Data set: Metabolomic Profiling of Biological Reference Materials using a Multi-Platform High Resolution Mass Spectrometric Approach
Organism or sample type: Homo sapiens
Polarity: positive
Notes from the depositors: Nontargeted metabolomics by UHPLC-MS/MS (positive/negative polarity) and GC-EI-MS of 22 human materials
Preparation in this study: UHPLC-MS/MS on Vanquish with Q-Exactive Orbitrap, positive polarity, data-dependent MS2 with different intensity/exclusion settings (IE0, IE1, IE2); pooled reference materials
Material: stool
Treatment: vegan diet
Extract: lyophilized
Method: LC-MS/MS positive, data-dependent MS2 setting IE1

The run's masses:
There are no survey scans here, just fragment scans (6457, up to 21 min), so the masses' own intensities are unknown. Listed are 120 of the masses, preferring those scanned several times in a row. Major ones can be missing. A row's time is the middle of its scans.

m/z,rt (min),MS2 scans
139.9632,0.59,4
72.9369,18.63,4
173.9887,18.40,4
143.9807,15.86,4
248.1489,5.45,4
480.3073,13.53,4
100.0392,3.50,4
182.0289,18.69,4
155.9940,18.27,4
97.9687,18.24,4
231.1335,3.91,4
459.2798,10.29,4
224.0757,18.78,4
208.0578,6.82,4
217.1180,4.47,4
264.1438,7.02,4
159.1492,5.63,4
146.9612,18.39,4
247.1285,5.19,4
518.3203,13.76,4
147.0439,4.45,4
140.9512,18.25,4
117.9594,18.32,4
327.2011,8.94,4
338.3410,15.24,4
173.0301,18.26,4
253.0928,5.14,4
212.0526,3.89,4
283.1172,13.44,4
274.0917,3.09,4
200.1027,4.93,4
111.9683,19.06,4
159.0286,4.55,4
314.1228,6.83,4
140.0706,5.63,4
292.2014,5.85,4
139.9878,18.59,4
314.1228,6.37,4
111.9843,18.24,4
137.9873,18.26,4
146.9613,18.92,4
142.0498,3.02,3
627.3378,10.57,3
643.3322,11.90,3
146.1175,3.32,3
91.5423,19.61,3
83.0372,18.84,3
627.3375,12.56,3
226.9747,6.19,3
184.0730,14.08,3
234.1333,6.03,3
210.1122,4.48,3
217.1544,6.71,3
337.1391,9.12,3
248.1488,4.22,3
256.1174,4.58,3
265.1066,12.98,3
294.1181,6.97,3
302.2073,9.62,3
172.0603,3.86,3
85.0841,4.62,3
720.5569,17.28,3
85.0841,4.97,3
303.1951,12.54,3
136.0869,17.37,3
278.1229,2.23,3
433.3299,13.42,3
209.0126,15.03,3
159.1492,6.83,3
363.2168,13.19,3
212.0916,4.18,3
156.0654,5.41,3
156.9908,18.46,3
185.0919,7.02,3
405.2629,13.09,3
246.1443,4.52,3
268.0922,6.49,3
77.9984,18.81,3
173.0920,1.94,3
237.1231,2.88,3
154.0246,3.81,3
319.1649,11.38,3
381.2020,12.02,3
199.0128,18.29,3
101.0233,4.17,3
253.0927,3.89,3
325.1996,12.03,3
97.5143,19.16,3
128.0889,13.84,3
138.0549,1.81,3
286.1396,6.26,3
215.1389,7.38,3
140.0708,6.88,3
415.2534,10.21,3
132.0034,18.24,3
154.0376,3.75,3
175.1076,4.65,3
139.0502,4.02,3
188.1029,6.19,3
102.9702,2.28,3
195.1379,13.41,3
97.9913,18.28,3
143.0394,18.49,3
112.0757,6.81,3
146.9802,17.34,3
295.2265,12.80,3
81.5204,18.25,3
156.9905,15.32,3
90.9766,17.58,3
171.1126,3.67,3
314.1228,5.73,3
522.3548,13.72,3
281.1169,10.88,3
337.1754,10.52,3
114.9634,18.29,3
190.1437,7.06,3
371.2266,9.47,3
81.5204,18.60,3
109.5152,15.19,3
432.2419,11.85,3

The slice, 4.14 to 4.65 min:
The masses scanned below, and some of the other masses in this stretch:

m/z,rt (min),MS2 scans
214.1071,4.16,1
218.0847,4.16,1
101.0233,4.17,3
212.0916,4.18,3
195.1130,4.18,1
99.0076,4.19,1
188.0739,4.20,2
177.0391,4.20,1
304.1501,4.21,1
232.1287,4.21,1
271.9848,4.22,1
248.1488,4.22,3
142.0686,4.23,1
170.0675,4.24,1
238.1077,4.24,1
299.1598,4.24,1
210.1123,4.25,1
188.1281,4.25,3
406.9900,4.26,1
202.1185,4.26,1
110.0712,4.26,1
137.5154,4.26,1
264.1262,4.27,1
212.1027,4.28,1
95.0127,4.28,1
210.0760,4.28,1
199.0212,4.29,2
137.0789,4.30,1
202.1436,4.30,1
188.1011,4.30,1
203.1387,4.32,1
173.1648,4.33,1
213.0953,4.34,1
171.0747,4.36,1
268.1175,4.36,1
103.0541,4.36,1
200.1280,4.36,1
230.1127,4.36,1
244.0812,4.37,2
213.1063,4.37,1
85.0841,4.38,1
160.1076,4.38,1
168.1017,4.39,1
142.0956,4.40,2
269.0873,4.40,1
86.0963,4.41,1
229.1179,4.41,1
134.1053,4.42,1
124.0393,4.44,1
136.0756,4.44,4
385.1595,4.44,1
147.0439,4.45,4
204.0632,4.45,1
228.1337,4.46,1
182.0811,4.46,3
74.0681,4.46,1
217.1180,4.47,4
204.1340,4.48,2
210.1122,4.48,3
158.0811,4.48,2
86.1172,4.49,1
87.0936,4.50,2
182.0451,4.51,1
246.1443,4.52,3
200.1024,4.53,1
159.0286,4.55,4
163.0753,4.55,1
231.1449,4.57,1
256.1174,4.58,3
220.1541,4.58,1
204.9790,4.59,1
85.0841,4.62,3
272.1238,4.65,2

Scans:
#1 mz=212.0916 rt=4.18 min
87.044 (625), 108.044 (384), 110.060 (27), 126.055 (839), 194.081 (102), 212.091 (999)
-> The ion is C10H14NO4+. Confidence 0.99.
Structure candidates for C10H13NO4 [M+H]+, most likely first: 4-[2-formyl-5-(hydroxymethyl)pyrrol-1-yl]butanoic acid, O=Cc1ccc(CO)n1CCCC(=O)O, p=16%; 4-[5-hydroxy-2-(hydroxymethyl)pyridin-1-ium-1-yl]butanoate, O=C([O-])CCC[n+]1cc(O)ccc1CO, p=8%; 4-(3-hydroxy-2-methyl-4-oxo-1-pyridinyl)butanoic acid, Cc1c(O)c(=O)ccn1CCCC(=O)O, p=3%; something else, p=73%
Peaks: 87.044: C4H7O2+; 108.044: C6H6NO+; 126.055: C6H8NO2+ (C4H6O2 lost); 194.081: C10H12NO3+ (H2O lost); 212.091: C10H14NO4+ precursor

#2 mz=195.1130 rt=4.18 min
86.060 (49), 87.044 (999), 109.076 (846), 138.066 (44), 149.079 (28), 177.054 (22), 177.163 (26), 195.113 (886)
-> The ion is C10H15N2O2+. Confidence 1.00.
Peaks: 86.060: C4H8NO+; 87.044: C4H7O2+; 109.076: C6H9N2+ (C4H6O2 lost); 195.113: C10H15N2O2+ precursor

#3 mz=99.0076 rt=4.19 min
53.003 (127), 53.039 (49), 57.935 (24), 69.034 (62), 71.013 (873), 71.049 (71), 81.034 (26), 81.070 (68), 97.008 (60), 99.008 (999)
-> The ion is C4H3O3+. Confidence 1.00.
Structure candidates, most likely first: Fumaric acid, O=C(O)C=CC(=O)O as [M+H-H2O]+, p=44%; 3-methylideneoxetane-2,4-dione, C=C1C(=O)OC1=O as [M+H]+, p=9%; something else, p=47%
Peaks: 53.003: C3HO+ (CH2O2 lost); 71.013: C3H3O2+ (CO lost); 99.008: C4H3O3+ precursor

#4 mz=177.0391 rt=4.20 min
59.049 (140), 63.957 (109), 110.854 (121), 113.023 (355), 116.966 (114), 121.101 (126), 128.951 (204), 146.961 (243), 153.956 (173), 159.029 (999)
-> C6H9O6+; most likely C6H8O6 as [M+H]+. No structure assigned. Confidence 0.71.
Peaks: 59.049: C3H7O+; 113.023: C5H5O3+ (CH2O2 + H2O lost); 159.029: C6H7O5+ (H2O lost)

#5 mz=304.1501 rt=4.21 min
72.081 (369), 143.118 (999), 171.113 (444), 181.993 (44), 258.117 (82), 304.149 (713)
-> C12H22N3O6+; most likely C12H21N3O6 as [M+H]+. No structure assigned. Confidence 1.00. Class: Polypeptides.
Structure candidates for C12H21N3O6 [M+H]+, most likely first: Val-Ala-Asp, CC(NC(=O)C(N)C(C)C)C(=O)NC(CC(=O)O)C(=O)O, p=8%; Ala-Val-Asp, CC(N)C(=O)NC(C(=O)NC(CC(=O)O)C(=O)O)C(C)C, p=3%; something else, p=89%
Peaks: 72.081: C4H10N+; 143.118: C7H15N2O+; 171.113: C8H15N2O2+; 304.149: C12H22N3O6+ precursor

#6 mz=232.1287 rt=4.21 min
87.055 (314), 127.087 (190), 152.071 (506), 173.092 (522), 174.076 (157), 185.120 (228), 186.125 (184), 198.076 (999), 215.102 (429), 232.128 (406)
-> C9H18N3O4+; most likely C9H17N3O4 as [M+H]+. No structure assigned. Confidence 0.98. Class: Carboxylic acids and derivatives.
Structure candidates for C9H17N3O4 [M+H]+, most likely first: Asn-Val, CC(C)C(NC(=O)C(N)CC(N)=O)C(=O)O, p=34%; something else, p=66%
Peaks: 87.055: C3H7N2O+; 127.087: C6H11N2O+; 152.071: C8H10NO2+; 173.092: C7H13N2O3+ (C2H5NO lost); 174.076: C7H12NO4+ (C2H6N2 lost); 215.102: C9H15N2O4+ (NH3 lost); 232.128: C9H18N3O4+ precursor

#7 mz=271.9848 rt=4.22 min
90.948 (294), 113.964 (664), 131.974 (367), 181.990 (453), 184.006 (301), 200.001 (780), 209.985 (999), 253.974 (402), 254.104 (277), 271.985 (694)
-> Reads as inorganic or metal-containing ion. Confidence 0.80.

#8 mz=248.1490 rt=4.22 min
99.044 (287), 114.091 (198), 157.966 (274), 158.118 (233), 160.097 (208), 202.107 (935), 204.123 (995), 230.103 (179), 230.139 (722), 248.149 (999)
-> Tentatively the lipid CAR 4:0;O (C11H21NO5, [M+H]+). This scan alone may not settle the call. Confidence 0.53.
Peaks: 99.044: C5H7O2+; 114.091: C6H12NO+; 158.118: C8H16NO2+ (C3H6O3 lost); 160.097: C7H14NO3+ (C4H8O2 lost); 202.107: C9H16NO4+ (C2H6O lost); 204.123: C9H18NO4+ (C2H4O lost); 230.139: C11H20NO4+ (H2O lost); 248.149: C11H22NO5+ precursor

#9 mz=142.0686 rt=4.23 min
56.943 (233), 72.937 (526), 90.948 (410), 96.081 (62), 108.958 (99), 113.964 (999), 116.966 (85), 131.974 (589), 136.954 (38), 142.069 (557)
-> Best ion formula, uncertain: C7H12NS+. Much of the strong signal is not assigned to this ion.

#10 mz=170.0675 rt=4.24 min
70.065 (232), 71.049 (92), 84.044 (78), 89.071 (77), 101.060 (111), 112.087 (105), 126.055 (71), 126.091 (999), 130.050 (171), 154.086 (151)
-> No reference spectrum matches. No formula scored well. Fragments with one fitting formula: 130.050 C5H8NO3+, 126.055 C6H8NO2+, 101.060 C5H9O2+, 89.071 C3H9N2O+.

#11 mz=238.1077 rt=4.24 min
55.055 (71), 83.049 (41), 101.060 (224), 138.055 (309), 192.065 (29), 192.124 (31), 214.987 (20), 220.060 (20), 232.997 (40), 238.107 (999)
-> Best ion formula, uncertain: C12H16NO4+. Confidence 0.79.
Peaks: 55.055: C4H7+; 83.049: C5H7O+; 101.060: C5H9O2+; 138.055: C7H8NO2+; 192.065: C10H10NO3+ (C2H6O lost); 238.107: C12H16NO4+ precursor

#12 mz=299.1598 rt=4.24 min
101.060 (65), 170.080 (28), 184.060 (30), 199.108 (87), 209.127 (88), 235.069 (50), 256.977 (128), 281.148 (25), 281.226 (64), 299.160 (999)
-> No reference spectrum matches. No formula scored well. Fragments with one fitting formula: 101.060 C5H9O2+.

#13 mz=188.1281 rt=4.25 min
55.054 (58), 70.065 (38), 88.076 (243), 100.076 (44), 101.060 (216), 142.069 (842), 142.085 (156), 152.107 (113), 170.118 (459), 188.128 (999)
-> The ion is C9H18NO3+. Confidence 0.99.
Peaks: 55.054: C4H7+; 70.065: C4H8N+; 88.076: C4H10NO+; 100.076: C5H10NO+ (C4H8O2 lost); 101.060: C5H9O2+ (C4H9NO lost); 142.085: C7H12NO2+ (C2H6O lost); 152.107: C9H14NO+ (2 H2O lost); 170.118: C9H16NO2+ (H2O lost); 188.128: C9H18NO3+ precursor

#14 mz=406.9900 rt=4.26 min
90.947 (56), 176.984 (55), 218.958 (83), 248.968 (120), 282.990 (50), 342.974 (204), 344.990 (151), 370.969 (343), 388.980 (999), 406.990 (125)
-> Reads as inorganic or metal-containing ion. Confidence 0.80.

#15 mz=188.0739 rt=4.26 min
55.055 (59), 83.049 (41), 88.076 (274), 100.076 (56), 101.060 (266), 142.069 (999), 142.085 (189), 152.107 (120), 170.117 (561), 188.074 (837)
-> Best ion formula, uncertain: C8H14NO2S+. Confidence 0.73.
Peaks: 55.055: C4H7+; 83.049: C5H7O+; 88.076: C4H10NO+ (C4H4OS lost); 100.076: C5H10NO+ (C3H4OS lost); 101.060: C5H9O2+ (C3H5NS lost); 142.069: C7H12NS+ (CH2O2 lost); 142.085: C7H12NO2+ (CH2S lost); 188.074: C8H14NO2S+ precursor

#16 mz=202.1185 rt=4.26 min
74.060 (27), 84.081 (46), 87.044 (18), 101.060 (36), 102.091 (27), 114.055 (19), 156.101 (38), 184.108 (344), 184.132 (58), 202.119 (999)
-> The ion is C8H16N3O3+. Confidence 0.94.
Peaks: 74.060: C3H8NO+; 84.081: C5H10N+; 87.044: C4H7O2+; 101.060: C5H9O2+; 102.091: C5H12NO+; 114.055: C5H8NO2+ (C3H8N2O lost); 184.108: C8H14N3O2+ (H2O lost); 202.119: C8H16N3O3+ precursor

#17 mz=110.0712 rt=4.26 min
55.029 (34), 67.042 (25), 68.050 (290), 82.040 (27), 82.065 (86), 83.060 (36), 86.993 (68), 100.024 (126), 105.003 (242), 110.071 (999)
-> C5H8N3+; most likely C5H7N3 as [M+H]+. No structure assigned.

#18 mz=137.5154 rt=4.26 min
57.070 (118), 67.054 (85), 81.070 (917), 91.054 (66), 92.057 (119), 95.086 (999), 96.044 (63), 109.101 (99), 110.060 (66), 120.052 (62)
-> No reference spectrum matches. No formula scored well.

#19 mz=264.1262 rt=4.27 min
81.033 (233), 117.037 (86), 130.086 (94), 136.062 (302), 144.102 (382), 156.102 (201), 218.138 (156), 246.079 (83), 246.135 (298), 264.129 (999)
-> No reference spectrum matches. No formula scored well. Fragments with one fitting formula: 156.102 C8H14NO2+, 144.102 C7H14NO2+, 136.062 C5H6N5+, 130.086 C6H12NO2+. Commonly read as 136.062 (protonated adenine), though other structures fit.

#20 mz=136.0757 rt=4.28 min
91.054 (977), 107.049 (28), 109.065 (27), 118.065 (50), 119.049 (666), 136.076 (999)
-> The ion is C8H10NO+. Confidence 1.00.
Peaks: 91.054: C7H7+ (CH3NO lost); 118.065: C8H8N+ (H2O lost); 119.049: C8H7O+ (NH3 lost); 136.076: C8H10NO+ precursor

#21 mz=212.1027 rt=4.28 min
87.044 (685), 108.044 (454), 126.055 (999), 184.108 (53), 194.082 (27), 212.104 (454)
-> Best ion formula, uncertain: C9H14N3O3+. Confidence 0.82.
Peaks: 87.044: C4H7O2+; 108.044: C6H6NO+; 126.055: C6H8NO2+ (C3H6N2O lost); 184.108: C8H14N3O2+ (CO lost); 212.104: C9H14N3O3+ precursor

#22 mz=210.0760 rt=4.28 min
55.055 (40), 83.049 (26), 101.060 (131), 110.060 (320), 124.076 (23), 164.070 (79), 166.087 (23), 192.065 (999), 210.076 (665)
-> C10H12NO4+; most likely C10H11NO4 as [M+H]+. No structure assigned. Confidence 0.81.
Structure candidates for C10H11NO4 [M+H]+, most likely first: 4-Hydroxyphenylacetylglycine, O=C(O)CNC(=O)Cc1ccc(O)cc1, p=8%; N-Formyl-tyrosine, O=CNC(Cc1ccc(O)cc1)C(=O)O, p=3%; something else, p=89%
Peaks: 55.055: C4H7+; 101.060: C5H9O2+; 110.060: C6H8NO+; 164.070: C9H10NO2+ (CH2O2 lost); 192.065: C10H10NO3+ (H2O lost); 210.076: C10H12NO4+ precursor

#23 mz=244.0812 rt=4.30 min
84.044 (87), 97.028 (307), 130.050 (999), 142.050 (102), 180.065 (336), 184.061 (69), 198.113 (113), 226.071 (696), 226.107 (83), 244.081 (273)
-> C10H14NO6+; most likely C10H13NO6 as [M+H]+. No structure assigned. Confidence 0.97. Class: Carboxylic acids and derivatives.
Peaks: 84.044: C4H6NO+; 97.028: C5H5O2+; 130.050: C5H8NO3+; 142.050: C6H8NO3+; 180.065: C9H10NO3+ (CH2O2 + H2O lost); 184.061: C8H10NO4+ (C2H4O2 lost); 226.071: C10H12NO5+ (H2O lost); 244.081: C10H14NO6+ precursor

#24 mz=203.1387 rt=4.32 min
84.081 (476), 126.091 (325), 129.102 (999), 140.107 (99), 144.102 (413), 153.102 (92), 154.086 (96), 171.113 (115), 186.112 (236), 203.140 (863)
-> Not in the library, but it fragments like N-alpha-acetyllysine (CC(O)=NC(CCCCN)C(=O)O) offset by +14.0157 = +CH2. So [M+H]+ of C9H18N2O3. The link is tentative.
Peaks: 84.081: C5H10N+; 126.091: C7H12NO+ (C2H7NO2 lost); 129.102: C6H13N2O+ (C3H6O2 lost); 140.107: C8H14NO+ (CH5NO2 lost); 144.102: C7H14NO2+ (C2H5NO lost); 153.102: C8H13N2O+; 154.086: C8H12NO2+; 171.113: C8H15N2O2+ (CH4O lost); 186.112: C9H16NO3+ (NH3 lost); 203.140: C9H19N2O3+ precursor

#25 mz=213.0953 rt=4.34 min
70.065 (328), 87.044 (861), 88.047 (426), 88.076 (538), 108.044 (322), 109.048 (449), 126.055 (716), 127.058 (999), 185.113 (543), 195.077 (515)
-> Best ion formula, uncertain: C10H14NO4+. The selected precursor is its M+1 isotope peak.

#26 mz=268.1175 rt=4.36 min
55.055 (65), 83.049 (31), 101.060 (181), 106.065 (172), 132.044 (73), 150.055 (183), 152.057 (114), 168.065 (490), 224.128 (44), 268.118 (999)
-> The ion is C13H18NO5+. Confidence 0.94.
Peaks: 55.055: C4H7+; 83.049: C5H7O+; 101.060: C5H9O2+; 106.065: C7H8N+; 132.044: C8H6NO+; 150.055: C8H8NO2+; 168.065: C8H10NO3+; 224.128: C12H18NO3+ (CO2 lost); 268.118: C13H18NO5+ precursor

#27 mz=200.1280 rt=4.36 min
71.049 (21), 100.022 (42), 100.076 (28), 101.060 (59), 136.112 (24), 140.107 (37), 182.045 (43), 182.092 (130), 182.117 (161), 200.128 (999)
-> The ion is C10H18NO3+. Confidence 0.99.
Peaks: 71.049: C4H7O+; 100.076: C5H10NO+; 101.060: C5H9O2+ (C5H9NO lost); 136.112: C9H14N+ (CH2O2 + H2O lost); 140.107: C8H14NO+ (C2H4O2 lost); 182.117: C10H16NO2+ (H2O lost); 200.128: C10H18NO3+ precursor

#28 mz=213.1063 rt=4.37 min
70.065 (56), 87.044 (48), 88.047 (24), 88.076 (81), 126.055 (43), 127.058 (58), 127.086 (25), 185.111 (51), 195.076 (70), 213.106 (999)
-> Best ion formula, uncertain: C9H14N3O3+. The selected precursor is its M+1 isotope peak. Confidence 0.70.

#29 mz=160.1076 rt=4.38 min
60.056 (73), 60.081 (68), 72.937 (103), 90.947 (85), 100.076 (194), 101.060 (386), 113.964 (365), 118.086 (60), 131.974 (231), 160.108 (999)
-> C6H14N3O2+; most likely C6H13N3O2 as [M+H]+. No structure assigned. Confidence 0.93.
Structure candidates for C6H13N3O2 [M+H]+, most likely first: delta-guanidinovaleric acid, N=C(N)NCCCCC(=O)O, p=49%; something else, p=51%
Peaks: 60.081: C3H10N+; 100.076: C5H10NO+ (CH4N2O lost); 101.060: C5H9O2+ (CH5N3 lost); 118.086: C5H12NO2+ (CH2N2 lost); 160.108: C6H14N3O2+ precursor

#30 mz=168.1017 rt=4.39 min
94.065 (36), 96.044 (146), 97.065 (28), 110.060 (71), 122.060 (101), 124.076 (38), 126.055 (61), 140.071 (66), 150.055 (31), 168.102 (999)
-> The ion is C9H14NO2+. Confidence 0.96.
Peaks: 94.065: C6H8N+ (C3H6O2 lost); 96.044: C5H6NO+ (C4H8O lost); 97.065: C6H9O+ (C3H5NO lost); 110.060: C6H8NO+ (C3H6O lost); 122.060: C7H8NO+ (C2H6O lost); 124.076: C7H10NO+ (C2H4O lost); 126.055: C6H8NO2+ (C3H6 lost); 140.071: C7H10NO2+ (C2H4 lost); 168.102: C9H14NO2+ precursor

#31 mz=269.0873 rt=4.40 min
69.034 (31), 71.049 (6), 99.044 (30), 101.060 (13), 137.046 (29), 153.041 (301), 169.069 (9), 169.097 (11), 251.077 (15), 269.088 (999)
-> C10H13N4O5+; most likely C10H12N4O5 as [M+H]+. No structure assigned. Confidence 0.94.
Structure candidates for C10H12N4O5 [M+H]+, most likely first: O=c1[nH]c(=O)c2ncn(C3CC(O)C(CO)O3)c2[nH]1, p=6%; xanthosine, O=c1nc(O)c2c(ncn2C2CC(O)C(CO)O2)[nH]1, p=4%; something else, p=90%
Peaks: 69.034: C4H5O+; 99.044: C5H7O2+; 101.060: C5H9O2+; 137.046: C5H5N4O+; 153.041: C5H5N4O2+; 251.077: C10H11N4O4+ (H2O lost); 269.088: C10H13N4O5+ precursor

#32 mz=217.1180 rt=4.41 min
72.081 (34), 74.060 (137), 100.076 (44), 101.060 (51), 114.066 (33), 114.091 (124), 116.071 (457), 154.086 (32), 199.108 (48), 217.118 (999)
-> C9H17N2O4+; most likely C9H16N2O4 as [M+H]+. No structure assigned. Confidence 0.95.
Structure candidates for C9H16N2O4 [M+H]+, most likely first: H-thr-pro-oh, CC(O)C(N)C(=O)N1CCCC1C(=O)O, p=15%; something else, p=85%
Peaks: 72.081: C4H10N+; 74.060: C3H8NO+; 100.076: C5H10NO+; 101.060: C5H9O2+; 114.091: C6H12NO+; 116.071: C5H10NO2+; 154.086: C8H12NO2+ (CH5NO2 lost); 199.108: C9H15N2O3+ (H2O lost); 217.118: C9H17N2O4+ precursor

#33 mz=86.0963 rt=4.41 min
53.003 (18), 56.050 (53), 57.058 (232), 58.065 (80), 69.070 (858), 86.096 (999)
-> The ion is C5H12N+. Confidence 1.00.
Peaks: 56.050: C3H6N+ (C2H6 lost); 58.065: C3H8N+ (C2H4 lost); 69.070: C5H9+ (NH3 lost); 86.096: C5H12N+ precursor

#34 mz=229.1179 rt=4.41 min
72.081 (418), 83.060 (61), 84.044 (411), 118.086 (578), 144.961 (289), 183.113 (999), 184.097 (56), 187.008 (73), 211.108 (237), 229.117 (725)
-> The ion is C10H17N2O4+. Confidence 1.00.
Peaks: 72.081: C4H10N+; 83.060: C4H7N2+; 84.044: C4H6NO+; 118.086: C5H12NO2+; 183.113: C9H15N2O2+ (CH2O2 lost); 184.097: C9H14NO3+ (CH3NO lost); 211.108: C10H15N2O3+ (H2O lost); 229.117: C10H17N2O4+ precursor

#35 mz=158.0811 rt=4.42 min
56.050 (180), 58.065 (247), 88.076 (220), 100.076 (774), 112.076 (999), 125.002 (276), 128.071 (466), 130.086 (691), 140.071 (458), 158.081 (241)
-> The ion is C7H12NO3+. Confidence 0.98.
Peaks: 56.050: C3H6N+; 58.065: C3H8N+; 88.076: C4H10NO+ (C3H2O2 lost); 100.076: C5H10NO+ (C2H2O2 lost); 112.076: C6H10NO+ (CH2O2 lost); 128.071: C6H10NO2+ (CH2O lost); 130.086: C6H12NO2+ (CO lost); 140.071: C7H10NO2+ (H2O lost); 158.081: C7H12NO3+ precursor

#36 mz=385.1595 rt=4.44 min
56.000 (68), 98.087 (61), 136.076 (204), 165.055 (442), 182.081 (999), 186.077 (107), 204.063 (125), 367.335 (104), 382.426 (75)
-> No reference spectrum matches. Ranked ion formulas (unconfirmed): C17H25N2O8+ 0.17. Mass differences fit C8H13NO5 to 182.081. Fragments with one fitting formula: 136.076 C8H10NO+. Commonly read as 136.076 (tyrosine immonium), though other structures fit.

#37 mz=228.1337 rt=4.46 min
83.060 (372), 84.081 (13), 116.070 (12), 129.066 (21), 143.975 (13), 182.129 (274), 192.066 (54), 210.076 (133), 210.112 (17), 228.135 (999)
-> C10H18N3O3+; most likely C10H17N3O3 as [M+H]+. No structure assigned. Confidence 0.81. Class: Carboxylic acids and derivatives.
Structure candidates for C10H17N3O3 [M+H]+, most likely first: CC(C)C(NC(=O)C1CCC(N)=N1)C(=O)O (in silico), p=15%; something else, p=85%
Peaks: 83.060: C4H7N2+; 129.066: C5H9N2O2+ (C5H9NO lost); 182.129: C9H16N3O+ (CH2O2 lost); 228.135: C10H18N3O3+ precursor

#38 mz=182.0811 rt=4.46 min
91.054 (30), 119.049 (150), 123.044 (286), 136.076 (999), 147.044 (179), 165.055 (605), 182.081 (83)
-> [M+H]+, C9H11NO3, NC(Cc1ccc(O)cc1)C(=O)O, Tyrosine [level 2]. Compound class: Organic acids and derivatives / Carboxylic acids and derivatives.
Peaks: 91.054: C7H7+ (C2H5NO3 lost); 119.049: C8H7O+ (CH5NO2 lost); 123.044: C7H7O2+ (C2H5NO lost); 136.076: C8H10NO+ (CH2O2 lost); 147.044: C9H7O2+ (H2O + NH3 lost); 165.055: C9H9O3+ (NH3 lost); 182.081: C9H12NO3+ precursor

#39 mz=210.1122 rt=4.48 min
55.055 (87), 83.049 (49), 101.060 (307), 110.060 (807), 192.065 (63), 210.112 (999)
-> The ion is C11H16NO3+. Confidence 0.99.
Peaks: 55.055: C4H7+; 83.049: C5H7O+; 101.060: C5H9O2+; 110.060: C6H8NO+; 210.112: C11H16NO3+ precursor

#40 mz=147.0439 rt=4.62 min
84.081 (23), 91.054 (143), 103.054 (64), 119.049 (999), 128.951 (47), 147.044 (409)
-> The ion is C9H7O2+. Possibly formed in the source. Confidence 1.00.
Peaks: 91.054: C7H7+ (C2O2 lost); 103.054: C8H7+ (CO2 lost); 119.049: C8H7O+ (CO lost); 147.044: C9H7O2+ precursor

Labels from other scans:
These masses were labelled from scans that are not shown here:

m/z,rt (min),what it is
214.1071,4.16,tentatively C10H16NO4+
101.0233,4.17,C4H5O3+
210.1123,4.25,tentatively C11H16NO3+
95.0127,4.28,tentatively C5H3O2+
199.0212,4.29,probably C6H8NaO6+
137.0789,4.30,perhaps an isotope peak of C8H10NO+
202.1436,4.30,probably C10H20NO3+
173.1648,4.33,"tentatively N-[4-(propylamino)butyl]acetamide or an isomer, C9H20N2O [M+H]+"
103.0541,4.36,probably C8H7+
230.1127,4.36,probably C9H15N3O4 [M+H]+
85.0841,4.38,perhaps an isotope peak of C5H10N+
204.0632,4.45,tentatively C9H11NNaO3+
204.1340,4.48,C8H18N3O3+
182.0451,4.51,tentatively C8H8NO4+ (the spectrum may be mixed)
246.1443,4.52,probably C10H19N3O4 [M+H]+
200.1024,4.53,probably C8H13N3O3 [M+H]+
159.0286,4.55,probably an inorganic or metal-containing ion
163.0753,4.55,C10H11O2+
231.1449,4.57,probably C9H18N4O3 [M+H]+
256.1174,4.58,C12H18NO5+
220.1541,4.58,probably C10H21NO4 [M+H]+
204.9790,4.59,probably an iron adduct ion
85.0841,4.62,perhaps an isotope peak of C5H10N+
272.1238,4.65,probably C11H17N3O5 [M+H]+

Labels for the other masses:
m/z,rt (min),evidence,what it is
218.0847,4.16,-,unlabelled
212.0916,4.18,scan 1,C10H14NO4+
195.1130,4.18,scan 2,C10H15N2O2+
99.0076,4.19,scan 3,C4H3O3+
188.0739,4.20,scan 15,tentatively C8H14NO2S+
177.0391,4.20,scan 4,probably C6H8O6 [M+H]+
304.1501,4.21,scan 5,probably C12H21N3O6 [M+H]+
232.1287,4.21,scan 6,probably C9H17N3O4 [M+H]+
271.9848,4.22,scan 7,probably an inorganic or metal-containing ion
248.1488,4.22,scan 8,"tentatively CAR 4:0;O, C11H21NO5 [M+H]+"
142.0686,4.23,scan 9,tentatively C7H12NS+ (the spectrum may be mixed)
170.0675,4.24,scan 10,unlabelled
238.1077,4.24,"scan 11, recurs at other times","tentatively C12H16NO4+ (perhaps background, or a peak's tail)"
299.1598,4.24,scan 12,unlabelled
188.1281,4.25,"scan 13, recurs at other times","C9H18NO3+ (perhaps background, or a peak's tail)"
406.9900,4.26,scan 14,probably an inorganic or metal-containing ion
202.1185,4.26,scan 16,C8H16N3O3+
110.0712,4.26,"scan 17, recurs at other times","probably C5H7N3 [M+H]+ (perhaps background, or a peak's tail)"
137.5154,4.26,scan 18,unlabelled
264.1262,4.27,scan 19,unlabelled
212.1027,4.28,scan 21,tentatively C9H14N3O3+
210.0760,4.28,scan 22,probably C10H11NO4 [M+H]+
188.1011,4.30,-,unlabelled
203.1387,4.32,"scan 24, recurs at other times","probably C9H18N2O3 [M+H]+ (perhaps background, or a peak's tail)"
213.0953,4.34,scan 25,perhaps an isotope peak of C10H14NO4+
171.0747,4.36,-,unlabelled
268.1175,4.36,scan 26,C13H18NO5+
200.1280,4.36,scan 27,C10H18NO3+
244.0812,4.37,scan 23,probably C10H13NO6 [M+H]+
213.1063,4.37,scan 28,perhaps an isotope peak of C9H14N3O3+
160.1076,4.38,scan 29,probably C6H13N3O2 [M+H]+
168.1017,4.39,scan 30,C9H14NO2+
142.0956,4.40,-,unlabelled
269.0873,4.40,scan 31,probably C10H12N4O5 [M+H]+
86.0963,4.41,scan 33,C5H12N+
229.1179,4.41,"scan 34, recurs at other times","C10H17N2O4+ (perhaps background, or a peak's tail)"
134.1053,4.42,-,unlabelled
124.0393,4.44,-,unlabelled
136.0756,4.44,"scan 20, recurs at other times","C8H10NO+ (perhaps background, or a peak's tail)"
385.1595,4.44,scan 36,unlabelled
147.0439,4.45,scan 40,C9H7O2+
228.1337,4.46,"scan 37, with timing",probably [M+H-H2O]+ of the molecule that gives 246.1443 (C10H19N3O4)
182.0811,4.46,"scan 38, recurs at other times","putatively Tyrosine, C9H11NO3 [M+H]+ (perhaps background, or a peak's tail)"
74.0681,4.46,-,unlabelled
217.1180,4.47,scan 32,probably C9H16N2O4 [M+H]+
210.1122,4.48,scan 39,C11H16NO3+
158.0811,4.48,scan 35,C7H12NO3+
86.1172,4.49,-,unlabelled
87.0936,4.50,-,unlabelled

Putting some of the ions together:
- At 4.52 min, 2 masses probably come from one molecule, C10H19N3O4: 246.1443 [M+H]+ and 228.1337 [M+H-H2O]+.